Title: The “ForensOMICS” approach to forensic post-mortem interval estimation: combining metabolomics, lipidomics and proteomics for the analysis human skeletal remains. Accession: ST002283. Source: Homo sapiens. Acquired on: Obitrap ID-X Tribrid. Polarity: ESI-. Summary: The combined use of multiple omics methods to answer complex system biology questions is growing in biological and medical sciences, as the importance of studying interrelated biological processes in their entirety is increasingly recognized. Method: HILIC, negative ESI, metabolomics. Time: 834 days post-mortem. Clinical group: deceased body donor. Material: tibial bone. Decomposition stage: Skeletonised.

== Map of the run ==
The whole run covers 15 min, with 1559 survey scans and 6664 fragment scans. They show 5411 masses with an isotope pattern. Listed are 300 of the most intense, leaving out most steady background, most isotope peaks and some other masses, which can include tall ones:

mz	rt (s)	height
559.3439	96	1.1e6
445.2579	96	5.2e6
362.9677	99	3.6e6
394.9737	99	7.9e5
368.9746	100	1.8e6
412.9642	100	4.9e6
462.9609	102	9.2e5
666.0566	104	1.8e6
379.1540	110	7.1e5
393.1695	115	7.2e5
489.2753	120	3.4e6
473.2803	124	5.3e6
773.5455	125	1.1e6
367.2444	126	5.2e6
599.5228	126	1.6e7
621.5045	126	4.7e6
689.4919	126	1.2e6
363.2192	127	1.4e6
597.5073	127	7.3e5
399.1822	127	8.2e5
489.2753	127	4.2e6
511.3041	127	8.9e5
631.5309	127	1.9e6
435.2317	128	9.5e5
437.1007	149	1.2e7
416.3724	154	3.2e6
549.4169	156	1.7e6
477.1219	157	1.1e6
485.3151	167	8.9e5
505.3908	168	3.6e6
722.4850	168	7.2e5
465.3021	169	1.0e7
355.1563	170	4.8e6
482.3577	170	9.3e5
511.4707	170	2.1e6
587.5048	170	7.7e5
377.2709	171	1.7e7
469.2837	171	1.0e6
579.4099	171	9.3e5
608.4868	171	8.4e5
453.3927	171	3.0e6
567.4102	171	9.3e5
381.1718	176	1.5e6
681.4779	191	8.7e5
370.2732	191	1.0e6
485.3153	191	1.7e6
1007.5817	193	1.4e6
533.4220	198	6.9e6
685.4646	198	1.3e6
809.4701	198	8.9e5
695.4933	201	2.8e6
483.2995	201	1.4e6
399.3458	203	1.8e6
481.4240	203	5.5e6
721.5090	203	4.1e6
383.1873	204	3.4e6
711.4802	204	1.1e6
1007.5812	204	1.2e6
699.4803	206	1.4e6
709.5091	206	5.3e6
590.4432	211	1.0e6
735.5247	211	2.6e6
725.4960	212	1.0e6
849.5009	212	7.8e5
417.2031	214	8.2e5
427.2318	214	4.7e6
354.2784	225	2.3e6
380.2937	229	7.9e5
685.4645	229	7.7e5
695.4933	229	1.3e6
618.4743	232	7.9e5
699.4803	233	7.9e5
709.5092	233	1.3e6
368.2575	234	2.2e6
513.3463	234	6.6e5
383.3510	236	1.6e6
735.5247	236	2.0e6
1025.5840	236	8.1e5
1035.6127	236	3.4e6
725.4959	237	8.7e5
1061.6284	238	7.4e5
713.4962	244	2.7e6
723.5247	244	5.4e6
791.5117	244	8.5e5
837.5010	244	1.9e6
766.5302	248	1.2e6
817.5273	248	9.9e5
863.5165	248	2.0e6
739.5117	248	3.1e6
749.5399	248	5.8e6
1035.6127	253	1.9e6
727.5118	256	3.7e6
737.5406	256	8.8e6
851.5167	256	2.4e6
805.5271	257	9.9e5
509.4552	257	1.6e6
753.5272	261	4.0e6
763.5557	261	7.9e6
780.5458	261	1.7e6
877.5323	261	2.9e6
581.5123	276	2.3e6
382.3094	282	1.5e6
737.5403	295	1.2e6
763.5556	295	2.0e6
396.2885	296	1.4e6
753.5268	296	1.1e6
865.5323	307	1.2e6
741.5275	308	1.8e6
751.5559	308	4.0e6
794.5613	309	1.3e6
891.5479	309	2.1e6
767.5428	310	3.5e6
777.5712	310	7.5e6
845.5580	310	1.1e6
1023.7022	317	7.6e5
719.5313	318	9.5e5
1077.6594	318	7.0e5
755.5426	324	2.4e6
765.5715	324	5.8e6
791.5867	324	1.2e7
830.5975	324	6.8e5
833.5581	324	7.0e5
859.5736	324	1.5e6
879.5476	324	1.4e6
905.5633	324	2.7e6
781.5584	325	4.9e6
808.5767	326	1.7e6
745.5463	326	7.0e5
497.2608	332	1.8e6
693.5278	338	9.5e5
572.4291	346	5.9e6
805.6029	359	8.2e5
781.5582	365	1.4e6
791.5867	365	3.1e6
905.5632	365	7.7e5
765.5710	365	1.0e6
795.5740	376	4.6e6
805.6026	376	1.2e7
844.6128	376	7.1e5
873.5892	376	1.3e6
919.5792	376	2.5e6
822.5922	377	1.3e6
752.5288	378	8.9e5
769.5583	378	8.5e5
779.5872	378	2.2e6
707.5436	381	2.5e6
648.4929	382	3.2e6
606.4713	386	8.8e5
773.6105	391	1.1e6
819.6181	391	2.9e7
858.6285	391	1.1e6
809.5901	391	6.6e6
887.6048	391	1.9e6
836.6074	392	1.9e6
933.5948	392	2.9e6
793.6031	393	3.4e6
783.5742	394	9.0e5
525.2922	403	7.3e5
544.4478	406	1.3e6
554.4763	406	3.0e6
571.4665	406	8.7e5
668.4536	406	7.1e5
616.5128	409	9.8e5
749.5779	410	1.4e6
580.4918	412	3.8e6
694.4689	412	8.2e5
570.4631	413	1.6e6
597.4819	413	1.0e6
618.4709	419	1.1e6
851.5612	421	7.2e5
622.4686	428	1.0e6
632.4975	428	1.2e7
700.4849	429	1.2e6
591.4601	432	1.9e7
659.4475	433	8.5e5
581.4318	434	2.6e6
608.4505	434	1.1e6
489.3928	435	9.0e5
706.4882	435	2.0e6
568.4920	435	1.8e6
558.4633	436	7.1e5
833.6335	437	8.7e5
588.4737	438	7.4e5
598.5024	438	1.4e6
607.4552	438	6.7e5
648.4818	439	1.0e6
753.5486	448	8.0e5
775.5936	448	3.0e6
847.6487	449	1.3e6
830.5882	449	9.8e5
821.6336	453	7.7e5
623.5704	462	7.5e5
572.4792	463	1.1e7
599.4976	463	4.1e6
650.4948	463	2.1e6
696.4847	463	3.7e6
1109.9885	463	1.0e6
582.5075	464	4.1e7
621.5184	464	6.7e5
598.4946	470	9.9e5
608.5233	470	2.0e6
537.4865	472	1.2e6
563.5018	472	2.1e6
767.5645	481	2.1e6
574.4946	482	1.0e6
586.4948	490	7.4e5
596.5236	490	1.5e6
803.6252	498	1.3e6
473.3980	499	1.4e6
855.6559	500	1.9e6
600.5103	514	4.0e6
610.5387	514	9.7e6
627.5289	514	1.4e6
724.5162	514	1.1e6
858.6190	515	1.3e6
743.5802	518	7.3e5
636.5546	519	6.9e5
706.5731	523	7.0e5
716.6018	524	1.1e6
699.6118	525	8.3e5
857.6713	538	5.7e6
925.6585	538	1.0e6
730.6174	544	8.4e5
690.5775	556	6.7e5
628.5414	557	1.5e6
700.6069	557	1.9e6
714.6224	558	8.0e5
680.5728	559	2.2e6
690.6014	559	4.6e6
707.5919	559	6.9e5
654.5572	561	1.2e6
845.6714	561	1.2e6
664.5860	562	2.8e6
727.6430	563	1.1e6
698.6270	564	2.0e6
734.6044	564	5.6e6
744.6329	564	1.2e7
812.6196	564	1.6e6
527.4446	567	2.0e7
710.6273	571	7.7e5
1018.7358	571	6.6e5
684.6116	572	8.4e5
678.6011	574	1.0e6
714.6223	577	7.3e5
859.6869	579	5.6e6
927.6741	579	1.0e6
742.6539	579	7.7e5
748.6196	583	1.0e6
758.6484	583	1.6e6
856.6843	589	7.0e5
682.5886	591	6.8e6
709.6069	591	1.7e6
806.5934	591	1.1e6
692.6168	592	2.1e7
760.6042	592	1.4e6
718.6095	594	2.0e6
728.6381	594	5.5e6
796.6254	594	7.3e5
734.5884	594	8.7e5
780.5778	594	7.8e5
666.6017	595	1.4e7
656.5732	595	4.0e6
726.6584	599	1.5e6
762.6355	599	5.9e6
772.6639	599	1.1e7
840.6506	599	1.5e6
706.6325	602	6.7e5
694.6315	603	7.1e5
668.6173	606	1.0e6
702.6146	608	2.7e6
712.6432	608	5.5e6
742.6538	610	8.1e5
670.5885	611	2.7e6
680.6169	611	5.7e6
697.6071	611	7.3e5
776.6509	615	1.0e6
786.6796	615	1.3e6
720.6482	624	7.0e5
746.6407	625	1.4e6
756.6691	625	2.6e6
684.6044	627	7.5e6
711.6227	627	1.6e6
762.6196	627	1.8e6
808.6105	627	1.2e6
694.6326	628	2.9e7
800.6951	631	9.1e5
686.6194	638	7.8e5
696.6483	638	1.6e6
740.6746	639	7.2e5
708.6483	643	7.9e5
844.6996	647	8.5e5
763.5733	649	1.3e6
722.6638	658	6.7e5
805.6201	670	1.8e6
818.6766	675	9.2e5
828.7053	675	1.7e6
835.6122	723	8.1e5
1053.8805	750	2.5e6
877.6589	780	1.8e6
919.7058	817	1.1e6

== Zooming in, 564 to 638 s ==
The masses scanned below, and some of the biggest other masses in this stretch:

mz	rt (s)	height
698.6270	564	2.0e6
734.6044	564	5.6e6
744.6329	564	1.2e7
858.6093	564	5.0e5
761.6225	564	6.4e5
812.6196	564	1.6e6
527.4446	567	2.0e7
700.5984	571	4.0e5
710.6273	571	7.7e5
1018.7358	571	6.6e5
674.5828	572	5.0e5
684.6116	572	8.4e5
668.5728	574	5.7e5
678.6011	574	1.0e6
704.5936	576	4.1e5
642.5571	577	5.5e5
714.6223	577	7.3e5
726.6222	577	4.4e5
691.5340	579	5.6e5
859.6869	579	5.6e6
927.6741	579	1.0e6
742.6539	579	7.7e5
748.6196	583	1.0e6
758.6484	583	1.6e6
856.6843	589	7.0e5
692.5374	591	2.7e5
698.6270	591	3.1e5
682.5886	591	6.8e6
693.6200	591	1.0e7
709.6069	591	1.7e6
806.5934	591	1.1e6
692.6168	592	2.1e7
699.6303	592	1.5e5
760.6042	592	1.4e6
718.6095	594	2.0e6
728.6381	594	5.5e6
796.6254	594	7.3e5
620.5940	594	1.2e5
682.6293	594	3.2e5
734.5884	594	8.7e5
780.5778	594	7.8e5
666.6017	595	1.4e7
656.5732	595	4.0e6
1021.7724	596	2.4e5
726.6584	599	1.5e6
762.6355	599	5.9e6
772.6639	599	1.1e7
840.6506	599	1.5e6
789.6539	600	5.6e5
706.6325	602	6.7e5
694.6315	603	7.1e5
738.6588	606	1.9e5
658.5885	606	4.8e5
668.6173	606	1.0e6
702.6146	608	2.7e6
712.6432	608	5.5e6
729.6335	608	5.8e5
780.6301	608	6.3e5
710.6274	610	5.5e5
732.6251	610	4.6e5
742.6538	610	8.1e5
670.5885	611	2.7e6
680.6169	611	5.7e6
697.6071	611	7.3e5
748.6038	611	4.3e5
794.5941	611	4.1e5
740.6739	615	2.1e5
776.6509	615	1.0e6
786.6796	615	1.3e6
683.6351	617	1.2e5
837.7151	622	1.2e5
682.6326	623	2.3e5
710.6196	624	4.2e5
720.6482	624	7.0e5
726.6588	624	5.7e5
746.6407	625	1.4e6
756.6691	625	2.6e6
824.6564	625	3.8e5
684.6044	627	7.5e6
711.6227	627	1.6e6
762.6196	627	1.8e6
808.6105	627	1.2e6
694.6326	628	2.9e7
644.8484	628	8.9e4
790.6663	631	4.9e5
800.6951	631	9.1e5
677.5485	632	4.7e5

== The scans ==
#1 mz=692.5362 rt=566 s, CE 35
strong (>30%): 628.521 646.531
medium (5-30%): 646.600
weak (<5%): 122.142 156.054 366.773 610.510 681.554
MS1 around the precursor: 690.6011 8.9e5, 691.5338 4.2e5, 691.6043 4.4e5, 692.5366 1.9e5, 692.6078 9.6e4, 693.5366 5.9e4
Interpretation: Likely inorganic or metal-containing ion.

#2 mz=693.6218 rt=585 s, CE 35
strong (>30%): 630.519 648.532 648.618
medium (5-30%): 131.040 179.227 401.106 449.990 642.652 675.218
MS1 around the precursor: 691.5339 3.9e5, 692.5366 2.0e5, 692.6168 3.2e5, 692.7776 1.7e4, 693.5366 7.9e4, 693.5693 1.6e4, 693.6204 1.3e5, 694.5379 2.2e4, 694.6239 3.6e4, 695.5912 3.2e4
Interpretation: Composition C43H82NO5-; not identified further. What was isolated is the M+1 isotope of that ion.

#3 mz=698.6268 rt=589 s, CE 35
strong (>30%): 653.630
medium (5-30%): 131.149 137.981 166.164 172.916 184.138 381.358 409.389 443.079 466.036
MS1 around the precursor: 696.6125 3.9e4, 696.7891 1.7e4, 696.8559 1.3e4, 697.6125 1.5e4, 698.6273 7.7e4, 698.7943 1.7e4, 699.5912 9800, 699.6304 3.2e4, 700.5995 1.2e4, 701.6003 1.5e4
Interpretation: C42H84NO6-; most likely C41H83NO4 as [M+HCOO]-. No structure assigned. This scan alone may not settle the call.

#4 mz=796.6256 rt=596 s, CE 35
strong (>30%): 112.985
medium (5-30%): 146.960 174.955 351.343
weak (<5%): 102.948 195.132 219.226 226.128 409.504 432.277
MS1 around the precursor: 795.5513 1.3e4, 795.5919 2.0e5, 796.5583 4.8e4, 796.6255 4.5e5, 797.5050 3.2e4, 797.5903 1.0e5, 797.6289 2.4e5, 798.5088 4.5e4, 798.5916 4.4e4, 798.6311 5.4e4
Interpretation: Best ion formula, uncertain: C44H87NNaO9-. Another ion of the same compound would help confirm this.
Peak assignments: 226.128 C8H20NO6-; 112.985 C2H2NaO4-

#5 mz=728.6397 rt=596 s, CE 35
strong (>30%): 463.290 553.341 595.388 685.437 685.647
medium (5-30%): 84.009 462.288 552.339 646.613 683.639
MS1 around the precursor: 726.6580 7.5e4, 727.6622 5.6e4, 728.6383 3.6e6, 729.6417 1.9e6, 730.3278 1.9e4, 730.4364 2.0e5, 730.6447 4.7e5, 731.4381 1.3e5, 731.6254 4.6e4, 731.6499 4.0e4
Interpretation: Composition C43H86NO7-; not identified further. This scan alone may not settle the call. Some main peaks are unassigned, so the spectrum may be mixed.

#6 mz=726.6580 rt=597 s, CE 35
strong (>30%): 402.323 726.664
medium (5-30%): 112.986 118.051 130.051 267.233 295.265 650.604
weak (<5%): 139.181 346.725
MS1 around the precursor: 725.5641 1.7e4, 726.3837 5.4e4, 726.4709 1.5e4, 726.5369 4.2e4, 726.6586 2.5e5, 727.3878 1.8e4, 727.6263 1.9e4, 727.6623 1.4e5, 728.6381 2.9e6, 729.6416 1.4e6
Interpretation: Probably Cer 44:0;O5, C44H89NO6, as [M-H]-. Another ion of the same compound would help confirm this.
Peak assignments: 726.664 C44H88NO6- precursor; 650.604 C41H80NO4- (loss of C3H8O2); 402.323 C22H44NO5-; 295.265 C19H35O2-; 267.233 C17H31O2-; 130.051 C5H8NO3-; 118.051 C4H8NO3-

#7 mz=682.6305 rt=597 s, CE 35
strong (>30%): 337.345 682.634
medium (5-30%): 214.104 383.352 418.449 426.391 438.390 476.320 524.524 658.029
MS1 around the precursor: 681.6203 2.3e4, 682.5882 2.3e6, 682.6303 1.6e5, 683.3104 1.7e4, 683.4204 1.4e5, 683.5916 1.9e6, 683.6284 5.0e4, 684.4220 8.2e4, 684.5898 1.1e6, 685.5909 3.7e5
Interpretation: Composition C42H84NO5-; not identified further. Class: Sphingolipids. This scan alone may not settle the call. The spectrum may be mixed.
Peak assignments: 682.634 C42H84NO5- precursor; 438.390 C27H52NO3-; 426.391 C26H52NO3-; 383.352 C24H47O3-; 337.345 C23H45O-

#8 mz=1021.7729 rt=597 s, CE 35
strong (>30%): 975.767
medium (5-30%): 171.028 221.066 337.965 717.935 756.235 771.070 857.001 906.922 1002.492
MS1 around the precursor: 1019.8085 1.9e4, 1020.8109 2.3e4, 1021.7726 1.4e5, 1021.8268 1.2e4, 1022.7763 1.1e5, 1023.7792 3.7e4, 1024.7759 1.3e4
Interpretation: Best ion formula, uncertain: C56H109O15-. This scan alone may not settle the call.
Peak assignments: 975.767 C55H107O13- (loss of CH2O2); 221.066 C8H13O7-; 171.028 C7H7O5-

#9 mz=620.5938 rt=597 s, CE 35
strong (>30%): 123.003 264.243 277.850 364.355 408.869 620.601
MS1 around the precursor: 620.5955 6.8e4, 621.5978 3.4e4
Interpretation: Composition C40H78NO3-; not identified further. This scan alone may not settle the call.

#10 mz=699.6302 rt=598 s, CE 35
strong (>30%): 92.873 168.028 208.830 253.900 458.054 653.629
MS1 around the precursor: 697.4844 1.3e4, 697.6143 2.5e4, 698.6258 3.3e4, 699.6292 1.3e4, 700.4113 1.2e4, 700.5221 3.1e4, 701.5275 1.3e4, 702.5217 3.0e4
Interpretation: Likely inorganic or metal-containing ion.

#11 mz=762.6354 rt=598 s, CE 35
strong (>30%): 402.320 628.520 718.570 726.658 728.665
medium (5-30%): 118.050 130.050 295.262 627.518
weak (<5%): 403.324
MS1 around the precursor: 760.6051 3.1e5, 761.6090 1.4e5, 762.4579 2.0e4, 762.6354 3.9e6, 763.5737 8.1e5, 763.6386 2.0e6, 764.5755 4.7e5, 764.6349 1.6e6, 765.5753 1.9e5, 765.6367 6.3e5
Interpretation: Appears at about the same time as scan 6, and together they fit one molecule, C44H89NO6, as [M-H]- there and [M+Cl]- here. Without that clue: Neutral losses: HCl to 726.658.

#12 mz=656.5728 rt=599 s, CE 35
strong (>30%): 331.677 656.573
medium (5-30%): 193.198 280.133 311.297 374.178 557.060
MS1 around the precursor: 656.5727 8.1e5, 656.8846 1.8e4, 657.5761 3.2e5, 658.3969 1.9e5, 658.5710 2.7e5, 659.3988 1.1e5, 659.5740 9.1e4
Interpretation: Comes out with scan 9, and together they fit one molecule, C40H79NO3, as [M-H]- there and [M+Cl]- here. The ion is then C40H79ClNO3-.

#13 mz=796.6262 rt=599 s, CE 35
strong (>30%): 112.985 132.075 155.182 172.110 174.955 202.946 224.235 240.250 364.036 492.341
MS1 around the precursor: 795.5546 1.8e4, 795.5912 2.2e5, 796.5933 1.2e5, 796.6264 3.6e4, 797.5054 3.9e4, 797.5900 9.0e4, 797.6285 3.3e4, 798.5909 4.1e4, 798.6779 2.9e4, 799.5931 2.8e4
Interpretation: Elutes with scan 5, and the two masses fit one molecule, C42H85NO5, as [M+HCOO]- there and [M+HCOO+HCOONa]- here. The ion is then C44H87NNaO9-.

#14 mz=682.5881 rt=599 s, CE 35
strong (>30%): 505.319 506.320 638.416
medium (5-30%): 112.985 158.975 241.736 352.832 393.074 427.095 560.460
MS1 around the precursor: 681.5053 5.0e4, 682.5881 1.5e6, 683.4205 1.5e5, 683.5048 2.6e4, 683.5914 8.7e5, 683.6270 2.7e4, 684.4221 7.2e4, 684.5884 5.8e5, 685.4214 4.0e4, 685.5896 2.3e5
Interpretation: Best ion formula, uncertain: C42H81ClNO3-. Another ion of the same compound would help confirm this. Some main peaks are unassigned, so the spectrum may be mixed.

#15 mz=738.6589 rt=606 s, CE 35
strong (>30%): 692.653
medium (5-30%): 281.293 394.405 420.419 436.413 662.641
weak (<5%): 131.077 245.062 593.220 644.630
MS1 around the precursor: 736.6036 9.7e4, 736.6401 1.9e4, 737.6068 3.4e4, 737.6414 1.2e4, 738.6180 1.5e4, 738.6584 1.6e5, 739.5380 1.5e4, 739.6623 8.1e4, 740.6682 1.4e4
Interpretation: Composition C45H88NO6-; not identified further. Class: Sphingolipids.
Peak assignments: 692.653 C44H86NO4- (loss of CH2O2); 662.641 C43H84NO3- (loss of C2H4O3); 644.630 C43H82NO2- (loss of C2H6O4); 436.413 C28H54NO2-; 420.419 C28H54NO-; 394.405 C26H52NO-

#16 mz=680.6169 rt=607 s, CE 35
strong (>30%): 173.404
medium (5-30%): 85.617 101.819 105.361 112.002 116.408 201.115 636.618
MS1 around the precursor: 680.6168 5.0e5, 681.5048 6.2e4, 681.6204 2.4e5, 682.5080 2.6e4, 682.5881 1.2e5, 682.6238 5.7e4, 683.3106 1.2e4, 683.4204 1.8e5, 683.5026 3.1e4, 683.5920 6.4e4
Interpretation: Best ion formula, uncertain: C42H82NO5-. This scan alone may not settle the call. Some main peaks are unassigned, so the spectrum may be mixed.

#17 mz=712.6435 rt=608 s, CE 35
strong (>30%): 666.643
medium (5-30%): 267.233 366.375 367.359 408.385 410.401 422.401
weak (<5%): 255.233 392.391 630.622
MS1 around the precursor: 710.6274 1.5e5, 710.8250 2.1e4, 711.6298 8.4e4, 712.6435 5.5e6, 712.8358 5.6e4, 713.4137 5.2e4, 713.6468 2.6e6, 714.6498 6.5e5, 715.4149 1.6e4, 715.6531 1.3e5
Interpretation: C43H86NO6-; most likely C42H85NO4 as [M+HCOO]-. No structure assigned. Class: Sphingolipids.
Peak assignments: 666.643 C42H84NO4- (loss of CH2O2); 630.622 C42H80NO2-; 422.401 C27H52NO2-; 410.401 C26H52NO2-; 408.385 C26H50NO2-; 392.391 C26H50NO-; 367.359 C24H47O2-; 366.375 C24H48NO-; 267.233 C17H31O2-

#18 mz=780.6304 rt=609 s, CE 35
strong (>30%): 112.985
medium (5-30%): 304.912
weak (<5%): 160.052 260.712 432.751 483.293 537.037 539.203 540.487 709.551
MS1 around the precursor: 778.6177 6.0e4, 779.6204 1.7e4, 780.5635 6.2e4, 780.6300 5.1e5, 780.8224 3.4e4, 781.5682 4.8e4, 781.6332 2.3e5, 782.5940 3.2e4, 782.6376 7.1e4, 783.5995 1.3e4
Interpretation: Appears at about the same time as scan 17, and together they fit one molecule, C42H85NO4, as [M+HCOO]- there and [M+HCOO+HCOONa]- here. That would make the ion C44H87NNaO8-.
Peak assignments: 112.985 C2H2NaO4-

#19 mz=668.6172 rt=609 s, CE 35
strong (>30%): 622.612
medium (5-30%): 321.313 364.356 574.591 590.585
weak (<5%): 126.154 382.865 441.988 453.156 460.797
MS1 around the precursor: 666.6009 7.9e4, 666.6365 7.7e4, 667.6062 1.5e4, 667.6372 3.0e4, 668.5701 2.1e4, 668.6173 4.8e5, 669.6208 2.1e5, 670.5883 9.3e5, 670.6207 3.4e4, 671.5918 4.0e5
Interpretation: Composition C41H82NO5-; not identified further. Class: Sphingolipids.
Peak assignments: 622.612 C40H80NO3- (loss of CH2O2); 590.585 C39H76NO2- (loss of C2H6O3); 574.591 C39H76NO- (loss of C2H6O4); 364.356 C24H46NO-; 321.313 C22H41O-

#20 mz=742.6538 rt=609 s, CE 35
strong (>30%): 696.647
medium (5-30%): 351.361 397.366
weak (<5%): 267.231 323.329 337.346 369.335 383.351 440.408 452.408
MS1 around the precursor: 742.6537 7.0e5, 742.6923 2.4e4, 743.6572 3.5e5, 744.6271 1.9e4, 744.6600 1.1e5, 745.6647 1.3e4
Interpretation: Composition C44H88NO7-; not identified further. Class: Sphingolipids.
Peak assignments: 696.647 C43H86NO5- (loss of CH2O2); 397.366 C25H49O3-; 351.361 C24H47O-

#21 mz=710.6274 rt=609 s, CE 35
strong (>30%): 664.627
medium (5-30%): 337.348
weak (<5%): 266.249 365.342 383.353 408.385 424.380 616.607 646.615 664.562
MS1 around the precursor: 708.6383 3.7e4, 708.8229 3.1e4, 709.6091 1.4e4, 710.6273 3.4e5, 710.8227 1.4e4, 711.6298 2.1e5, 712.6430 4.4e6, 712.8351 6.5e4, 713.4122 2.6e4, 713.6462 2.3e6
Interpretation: Composition C43H84NO6-; not identified further.
Peak assignments: 664.627 C42H82NO4- (loss of CH2O2); 616.607 C41H78NO2- (loss of C2H6O4); 408.385 C26H50NO2-; 337.348 C23H45O-

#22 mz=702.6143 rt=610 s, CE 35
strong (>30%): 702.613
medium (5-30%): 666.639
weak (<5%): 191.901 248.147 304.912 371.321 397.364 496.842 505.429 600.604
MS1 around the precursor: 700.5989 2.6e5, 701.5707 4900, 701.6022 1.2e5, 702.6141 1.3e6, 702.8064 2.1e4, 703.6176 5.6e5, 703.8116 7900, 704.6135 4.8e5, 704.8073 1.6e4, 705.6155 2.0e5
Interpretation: Comes out with scan 17, and together they fit one molecule, C42H85NO4, as [M+HCOO]- there and [M+Cl]- here. From this scan alone: Ranked ion formulas (unconfirmed): C42H85ClNO4- 0.19. Neutral losses: HCl to 666.639.

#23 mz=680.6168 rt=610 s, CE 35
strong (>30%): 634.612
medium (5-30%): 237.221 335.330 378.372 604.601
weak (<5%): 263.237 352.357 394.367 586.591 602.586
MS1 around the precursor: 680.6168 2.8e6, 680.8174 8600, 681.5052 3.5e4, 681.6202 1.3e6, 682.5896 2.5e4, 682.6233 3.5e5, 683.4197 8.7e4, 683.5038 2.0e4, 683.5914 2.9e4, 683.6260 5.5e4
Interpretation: Composition C42H82NO5-; not identified further. Class: Sphingolipids.
Peak assignments: 634.612 C41H80NO3- (loss of CH2O2); 604.601 C40H78NO2- (loss of C2H4O3); 586.591 C40H76NO- (loss of C2H6O4); 394.367 C25H48NO2-; 378.372 C25H48NO-; 352.357 C23H46NO-; 335.330 C23H43O-; 237.221 C16H29O-

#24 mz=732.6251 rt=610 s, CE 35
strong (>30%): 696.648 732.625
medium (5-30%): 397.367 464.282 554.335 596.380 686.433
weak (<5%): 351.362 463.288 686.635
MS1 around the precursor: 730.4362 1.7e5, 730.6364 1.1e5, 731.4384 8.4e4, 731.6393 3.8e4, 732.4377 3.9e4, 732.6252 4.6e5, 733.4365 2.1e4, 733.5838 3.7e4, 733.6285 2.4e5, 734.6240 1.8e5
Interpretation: C43H87ClNO5-; most likely C43H87NO5 as [M+Cl]-. No structure assigned. Class: Sphingolipids.
Peak assignments: 732.625 C43H87ClNO5- precursor; 696.648 C43H86NO5- (loss of HCl); 397.367 C25H49O3-; 351.362 C24H47O-

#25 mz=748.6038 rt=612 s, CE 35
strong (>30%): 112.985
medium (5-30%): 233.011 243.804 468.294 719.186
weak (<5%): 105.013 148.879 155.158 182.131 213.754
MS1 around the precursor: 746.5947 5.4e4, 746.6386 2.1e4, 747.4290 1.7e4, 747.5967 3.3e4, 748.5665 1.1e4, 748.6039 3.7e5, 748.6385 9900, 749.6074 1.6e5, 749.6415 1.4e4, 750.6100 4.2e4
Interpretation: Comes out with scan 16, and the two masses fit one molecule, C41H81NO3, as [M+HCOO]- there and [M+HCOO+HCOONa]- here. So this ion is probably C43H83NNaO7-.
Peak assignments: 468.294 C23H43NNaO7-; 112.985 C2H2NaO4-

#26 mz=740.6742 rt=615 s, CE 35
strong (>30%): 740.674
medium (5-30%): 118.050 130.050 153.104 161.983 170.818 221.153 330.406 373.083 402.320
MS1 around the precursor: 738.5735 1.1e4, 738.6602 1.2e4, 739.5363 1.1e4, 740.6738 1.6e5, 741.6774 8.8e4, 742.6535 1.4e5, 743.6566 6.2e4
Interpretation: Composition C45H90NO6-; not identified further. Class: Sphingolipids. Another ion of the same compound would help confirm this.
Peak assignments: 740.674 C45H90NO6- precursor; 402.320 C22H44NO5-; 221.153 C14H21O2-; 130.050 C5H8NO3-; 118.050 C4H8NO3-

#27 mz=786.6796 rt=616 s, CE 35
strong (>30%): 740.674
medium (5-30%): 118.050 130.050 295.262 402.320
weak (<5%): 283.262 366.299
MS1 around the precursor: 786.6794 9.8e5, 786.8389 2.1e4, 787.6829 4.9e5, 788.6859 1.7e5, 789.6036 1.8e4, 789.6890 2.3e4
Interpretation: Comes out with scan 26, and the two masses fit one molecule, C45H91NO6, as [M-H]- there and [M+HCOO]- here. So this ion is probably C46H92NO8-.
Peak assignments: 740.674 C45H90NO6- (loss of CH2O2); 402.320 C22H44NO5-; 295.262 C19H35O2-; 130.050 C5H8NO3-; 118.050 C4H8NO3-

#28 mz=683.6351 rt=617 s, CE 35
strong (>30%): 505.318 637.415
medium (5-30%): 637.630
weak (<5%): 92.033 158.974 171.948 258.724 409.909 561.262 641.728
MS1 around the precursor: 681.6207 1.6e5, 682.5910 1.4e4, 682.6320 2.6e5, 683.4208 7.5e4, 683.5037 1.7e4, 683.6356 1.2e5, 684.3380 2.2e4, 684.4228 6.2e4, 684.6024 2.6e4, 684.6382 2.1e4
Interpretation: Best ion formula, uncertain: C42H84NO5-. What was isolated is the M+1 isotope of that ion.

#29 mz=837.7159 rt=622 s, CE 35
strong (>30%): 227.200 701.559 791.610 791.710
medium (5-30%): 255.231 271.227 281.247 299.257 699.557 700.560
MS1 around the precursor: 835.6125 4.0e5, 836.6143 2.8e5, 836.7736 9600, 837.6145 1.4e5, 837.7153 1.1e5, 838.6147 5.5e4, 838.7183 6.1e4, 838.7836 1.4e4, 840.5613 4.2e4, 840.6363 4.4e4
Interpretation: Best ion formula, uncertain: C51H97O8-. The spectrum may be mixed.
Peak assignments: 791.710 C50H95O6- (loss of CH2O2); 299.257 C18H35O3-; 281.247 C18H33O2-; 271.227 C16H31O3-; 255.231 C16H31O2-; 227.200 C14H27O2-

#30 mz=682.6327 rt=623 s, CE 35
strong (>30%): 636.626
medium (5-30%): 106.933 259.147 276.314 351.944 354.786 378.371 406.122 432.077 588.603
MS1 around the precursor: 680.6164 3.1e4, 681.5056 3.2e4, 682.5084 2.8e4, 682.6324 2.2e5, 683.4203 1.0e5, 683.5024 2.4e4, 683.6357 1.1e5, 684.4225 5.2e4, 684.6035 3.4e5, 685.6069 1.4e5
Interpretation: Composition C42H84NO5-; not identified further.
Peak assignments: 636.626 C41H82NO3- (loss of CH2O2); 588.603 C40H78NO- (loss of C2H6O4); 378.371 C25H48NO-

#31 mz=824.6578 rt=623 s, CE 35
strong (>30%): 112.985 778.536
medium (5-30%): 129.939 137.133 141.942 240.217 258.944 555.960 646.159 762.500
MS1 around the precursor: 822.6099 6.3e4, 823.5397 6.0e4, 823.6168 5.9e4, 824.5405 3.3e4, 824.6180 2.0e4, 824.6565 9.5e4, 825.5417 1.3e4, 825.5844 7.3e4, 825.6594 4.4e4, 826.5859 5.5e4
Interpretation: Composition C46H91NNaO9-; not identified further. Another ion of the same compound would help confirm this. Some main peaks are unassigned, so the spectrum may be mixed.

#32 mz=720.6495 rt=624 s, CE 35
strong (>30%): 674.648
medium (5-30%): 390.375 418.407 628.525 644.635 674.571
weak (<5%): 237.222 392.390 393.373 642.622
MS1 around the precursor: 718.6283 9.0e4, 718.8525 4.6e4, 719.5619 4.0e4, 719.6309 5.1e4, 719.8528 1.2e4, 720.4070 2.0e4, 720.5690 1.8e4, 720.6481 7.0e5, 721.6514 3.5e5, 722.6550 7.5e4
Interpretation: Composition C45H86NO5-; not identified further. Class: Sphingolipids.
Peak assignments: 674.648 C44H84NO3- (loss of CH2O2); 644.635 C43H82NO2- (loss of C2H4O3); 418.407 C28H52NO-; 392.390 C26H50NO-; 390.375 C26H48NO-

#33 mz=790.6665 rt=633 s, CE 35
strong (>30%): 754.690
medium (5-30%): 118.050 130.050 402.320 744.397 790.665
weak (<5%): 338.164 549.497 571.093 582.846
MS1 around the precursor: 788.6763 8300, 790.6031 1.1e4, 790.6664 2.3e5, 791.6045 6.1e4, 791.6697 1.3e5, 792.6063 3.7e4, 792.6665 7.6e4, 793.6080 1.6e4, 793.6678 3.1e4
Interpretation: Neutral losses: HCl to 754.690.

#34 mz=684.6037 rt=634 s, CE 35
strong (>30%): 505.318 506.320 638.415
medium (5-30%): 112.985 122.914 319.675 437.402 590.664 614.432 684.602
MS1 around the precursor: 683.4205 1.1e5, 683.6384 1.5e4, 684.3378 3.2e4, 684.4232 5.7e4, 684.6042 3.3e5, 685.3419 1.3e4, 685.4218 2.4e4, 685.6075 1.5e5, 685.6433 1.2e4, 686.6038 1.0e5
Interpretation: Best ion formula, uncertain: C42H83ClNO3-. Another ion of the same compound would help confirm this. Some main peaks are unassigned, so the spectrum may be mixed.

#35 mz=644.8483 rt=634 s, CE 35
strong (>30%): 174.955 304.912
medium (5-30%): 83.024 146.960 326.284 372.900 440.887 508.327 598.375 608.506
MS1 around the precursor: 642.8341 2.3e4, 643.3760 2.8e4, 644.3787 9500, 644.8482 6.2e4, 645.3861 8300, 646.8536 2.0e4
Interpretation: Likely inorganic or metal-containing ion.

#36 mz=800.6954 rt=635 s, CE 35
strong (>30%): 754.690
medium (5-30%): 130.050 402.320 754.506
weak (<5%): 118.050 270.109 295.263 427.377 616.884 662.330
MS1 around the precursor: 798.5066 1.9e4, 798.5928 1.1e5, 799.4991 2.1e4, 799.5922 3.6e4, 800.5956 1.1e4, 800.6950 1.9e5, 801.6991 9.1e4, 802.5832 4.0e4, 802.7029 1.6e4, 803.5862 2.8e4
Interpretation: Best ion formula, uncertain: C47H94NO8-. Class: Sphingolipids.
Peak assignments: 754.690 C46H92NO6- (loss of CH2O2); 402.320 C22H44NO5-; 295.263 C19H35O2-; 130.050 C5H8NO3-

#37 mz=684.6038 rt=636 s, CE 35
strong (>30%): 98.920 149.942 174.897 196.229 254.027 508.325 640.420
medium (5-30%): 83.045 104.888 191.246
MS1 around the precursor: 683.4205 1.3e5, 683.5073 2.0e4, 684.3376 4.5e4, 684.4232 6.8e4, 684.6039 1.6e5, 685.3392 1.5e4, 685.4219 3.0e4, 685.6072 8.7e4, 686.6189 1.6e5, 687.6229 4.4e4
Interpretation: Best ion formula, uncertain: C42H83ClNO3-. Another ion of the same compound would help confirm this. Some main peaks are unassigned, so the spectrum may be mixed.

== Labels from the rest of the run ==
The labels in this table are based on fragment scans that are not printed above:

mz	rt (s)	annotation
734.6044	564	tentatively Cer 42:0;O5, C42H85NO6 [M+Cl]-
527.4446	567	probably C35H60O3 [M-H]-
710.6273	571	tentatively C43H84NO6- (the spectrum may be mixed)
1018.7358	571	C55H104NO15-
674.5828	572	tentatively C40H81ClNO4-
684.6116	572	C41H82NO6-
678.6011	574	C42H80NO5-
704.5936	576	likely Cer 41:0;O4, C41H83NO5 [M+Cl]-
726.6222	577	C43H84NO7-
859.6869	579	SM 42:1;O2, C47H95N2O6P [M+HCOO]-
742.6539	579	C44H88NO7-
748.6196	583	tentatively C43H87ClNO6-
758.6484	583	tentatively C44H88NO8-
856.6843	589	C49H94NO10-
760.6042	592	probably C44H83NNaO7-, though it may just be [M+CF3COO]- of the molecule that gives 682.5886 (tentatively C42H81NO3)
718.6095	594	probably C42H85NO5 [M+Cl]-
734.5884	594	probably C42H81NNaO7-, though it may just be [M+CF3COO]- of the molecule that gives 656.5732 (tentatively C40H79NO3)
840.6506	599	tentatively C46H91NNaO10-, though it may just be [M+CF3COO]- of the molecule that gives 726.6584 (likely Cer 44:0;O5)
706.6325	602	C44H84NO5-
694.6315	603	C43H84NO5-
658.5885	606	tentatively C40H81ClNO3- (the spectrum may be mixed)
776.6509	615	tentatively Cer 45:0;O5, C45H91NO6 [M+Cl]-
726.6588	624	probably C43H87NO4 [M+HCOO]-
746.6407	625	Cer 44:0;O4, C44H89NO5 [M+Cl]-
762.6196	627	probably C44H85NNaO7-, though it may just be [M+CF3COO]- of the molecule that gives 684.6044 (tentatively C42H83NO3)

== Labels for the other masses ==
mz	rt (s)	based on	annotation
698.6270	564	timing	probably [M-H]- of the molecule that gives 734.6044 (tentatively Cer 42:0;O5)
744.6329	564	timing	probably [M+HCOO]- of the molecule that gives 734.6044 (tentatively Cer 42:0;O5)
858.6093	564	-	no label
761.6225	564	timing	probably [M+NO3]- of the molecule that gives 734.6044 (tentatively Cer 42:0;O5)
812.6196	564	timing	probably [M+CF3COO]- of the molecule that gives 734.6044 (tentatively Cer 42:0;O5)
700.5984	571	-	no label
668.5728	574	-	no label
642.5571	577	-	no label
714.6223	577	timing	probably [M+HCOO]- of the molecule that gives 704.5936 (likely Cer 41:0;O4)
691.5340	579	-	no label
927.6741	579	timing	probably [M+HCOO+HCOONa]- of the molecule that gives 859.6869 (SM 42:1;O2)
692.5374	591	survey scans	probably an isotope peak of 691.5340
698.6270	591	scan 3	probably C41H83NO4 [M+HCOO]-
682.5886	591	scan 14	tentatively C42H81ClNO3- (the spectrum may be mixed), which with 692.6168 and 709.6069 fits [M+Cl]- of C42H81NO3
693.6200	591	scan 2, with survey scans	probably an isotope peak of 692.6168
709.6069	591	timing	probably [M+NO3]- of the molecule that gives 682.5886 (tentatively C42H81NO3)
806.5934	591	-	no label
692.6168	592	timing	probably [M+HCOO]- of the molecule that gives 682.5886 (tentatively C42H81NO3)
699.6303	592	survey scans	probably an isotope peak of 698.6270
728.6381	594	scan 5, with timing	probably [M+HCOO]- of the molecule that gives 718.6095 (C42H85NO5)
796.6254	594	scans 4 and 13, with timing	tentatively C44H87NNaO9-, though it may just be [M+CF3COO]- of the molecule that gives 718.6095 (C42H85NO5)
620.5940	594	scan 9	probably C40H78NO3-
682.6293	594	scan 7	probably C42H84NO5- (the spectrum may be mixed)
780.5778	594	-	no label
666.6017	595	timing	probably [M+HCOO]- of the molecule that gives 656.5732 (tentatively C40H79NO3)
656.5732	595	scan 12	tentatively C40H79ClNO3-, which with 666.6017 fits [M+Cl]- of C40H79NO3
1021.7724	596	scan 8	tentatively C56H109O15-
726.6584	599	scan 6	likely Cer 44:0;O5, C44H89NO6 [M-H]-
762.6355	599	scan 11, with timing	probably [M+Cl]- of the molecule that gives 726.6584 (likely Cer 44:0;O5)
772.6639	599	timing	probably [M+HCOO]- of the molecule that gives 726.6584 (likely Cer 44:0;O5)
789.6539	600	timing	probably [M+NO3]- of the molecule that gives 726.6584 (likely Cer 44:0;O5)
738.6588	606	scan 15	C45H88NO6-
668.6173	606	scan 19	C41H82NO5-
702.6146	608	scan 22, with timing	probably [M+Cl]- of the molecule that gives 712.6432 (C42H85NO4)
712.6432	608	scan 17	probably C42H85NO4 [M+HCOO]-
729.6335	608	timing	probably [M+NO3]- of the molecule that gives 712.6432 (C42H85NO4)
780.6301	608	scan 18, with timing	probably [M+HCOO+HCOONa]- of the molecule that gives 712.6432 (C42H85NO4)
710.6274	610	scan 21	C43H84NO6-
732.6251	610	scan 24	probably C43H87NO5 [M+Cl]-
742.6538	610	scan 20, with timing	probably [M+HCOO]- of the molecule that gives 732.6251 (C43H87NO5)
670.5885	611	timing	probably [M+Cl]- of the molecule that gives 680.6169 (tentatively C41H81NO3)
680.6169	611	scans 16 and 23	tentatively C42H82NO5- (the spectrum may be mixed), which with 670.5885, 697.6071 and 748.6038 fits [M+HCOO]- of C41H81NO3
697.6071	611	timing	probably [M+NO3]- of the molecule that gives 680.6169 (tentatively C41H81NO3)
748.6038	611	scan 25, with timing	probably [M+HCOO+HCOONa]- of the molecule that gives 680.6169 (tentatively C41H81NO3)
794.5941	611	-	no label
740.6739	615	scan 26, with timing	probably [M-H]- of the molecule that gives 776.6509 (tentatively Cer 45:0;O5)
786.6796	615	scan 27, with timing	probably [M+HCOO]- of the molecule that gives 776.6509 (tentatively Cer 45:0;O5)
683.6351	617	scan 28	perhaps an isotope peak of C42H84NO5-
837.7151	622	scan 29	tentatively C51H97O8- (the spectrum may be mixed)
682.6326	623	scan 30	C42H84NO5-
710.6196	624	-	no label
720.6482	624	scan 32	C45H86NO5-
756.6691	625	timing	probably [M+HCOO]- of the molecule that gives 746.6407 (Cer 44:0;O4)
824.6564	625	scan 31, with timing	probably C46H91NNaO9- (the spectrum may be mixed), though it may just be [M+CF3COO]- of the molecule that gives 746.6407 (Cer 44:0;O4)
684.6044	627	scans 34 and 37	tentatively C42H83ClNO3- (the spectrum may be mixed), which with 694.6326 and 711.6227 fits [M+Cl]- of C42H83NO3
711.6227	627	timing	probably [M+NO3]- of the molecule that gives 684.6044 (tentatively C42H83NO3)
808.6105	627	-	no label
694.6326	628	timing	probably [M+HCOO]- of the molecule that gives 684.6044 (tentatively C42H83NO3)
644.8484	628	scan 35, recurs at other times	probably an inorganic or metal-containing ion (perhaps background, or a peak's tail)
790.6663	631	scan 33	no label
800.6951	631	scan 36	tentatively C47H94NO8-
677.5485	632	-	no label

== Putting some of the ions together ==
- At 564 s, 5 masses probably come from one molecule, tentatively Cer 42:0;O5 (C42H85NO6): 734.6044 [M+Cl]-, 698.6270 [M-H]-, 744.6329 [M+HCOO]-, 761.6225 [M+NO3]- and 812.6196 [M+CF3COO]-.
- At 576 s, 2 masses probably come from one molecule, likely Cer 41:0;O4 (C41H83NO5): 704.5936 [M+Cl]- and 714.6223 [M+HCOO]-.
- At 579 s, 2 masses probably come from one molecule, SM 42:1;O2 (C47H95N2O6P): 859.6869 [M+HCOO]- and 927.6741 [M+HCOO+HCOONa]-.
- At 591 s, 3 masses probably come from one molecule, C42H81NO3: 682.5886 [M+Cl]-, 692.6168 [M+HCOO]- and 709.6069 [M+NO3]-.
- At 594 s, 2 masses probably come from one molecule, C42H85NO5: 718.6095 [M+Cl]- and 728.6381 [M+HCOO]-.
- At 595 s, 2 masses probably come from one molecule, C40H79NO3: 656.5732 [M+Cl]- and 666.6017 [M+HCOO]-.
- At 599 s, 4 masses probably come from one molecule, likely Cer 44:0;O5 (C44H89NO6): 726.6584 [M-H]-, 772.6639 [M+HCOO]-, 762.6355 [M+Cl]- and 789.6539 [M+NO3]-.
- At 608 s, 4 masses probably come from one molecule, C42H85NO4: 712.6432 [M+HCOO]-, 702.6146 [M+Cl]-, 729.6335 [M+NO3]- and 780.6301 [M+HCOO+HCOONa]-.
- At 610 s, 2 masses probably come from one molecule, C43H87NO5: 732.6251 [M+Cl]- and 742.6538 [M+HCOO]-.
- At 611 s, 4 masses probably come from one molecule, C41H81NO3: 680.6169 [M+HCOO]-, 670.5885 [M+Cl]-, 697.6071 [M+NO3]- and 748.6038 [M+HCOO+HCOONa]-.
- At 615 s, 3 masses probably come from one molecule, tentatively Cer 45:0;O5 (C45H91NO6): 776.6509 [M+Cl]-, 740.6739 [M-H]- and 786.6796 [M+HCOO]-.
- At 625 s, 2 masses probably come from one molecule, Cer 44:0;O4 (C44H89NO5): 746.6407 [M+Cl]- and 756.6691 [M+HCOO]-.
- At 627 s, 3 masses probably come from one molecule, C42H83NO3: 684.6044 [M+Cl]-, 694.6326 [M+HCOO]- and 711.6227 [M+NO3]-.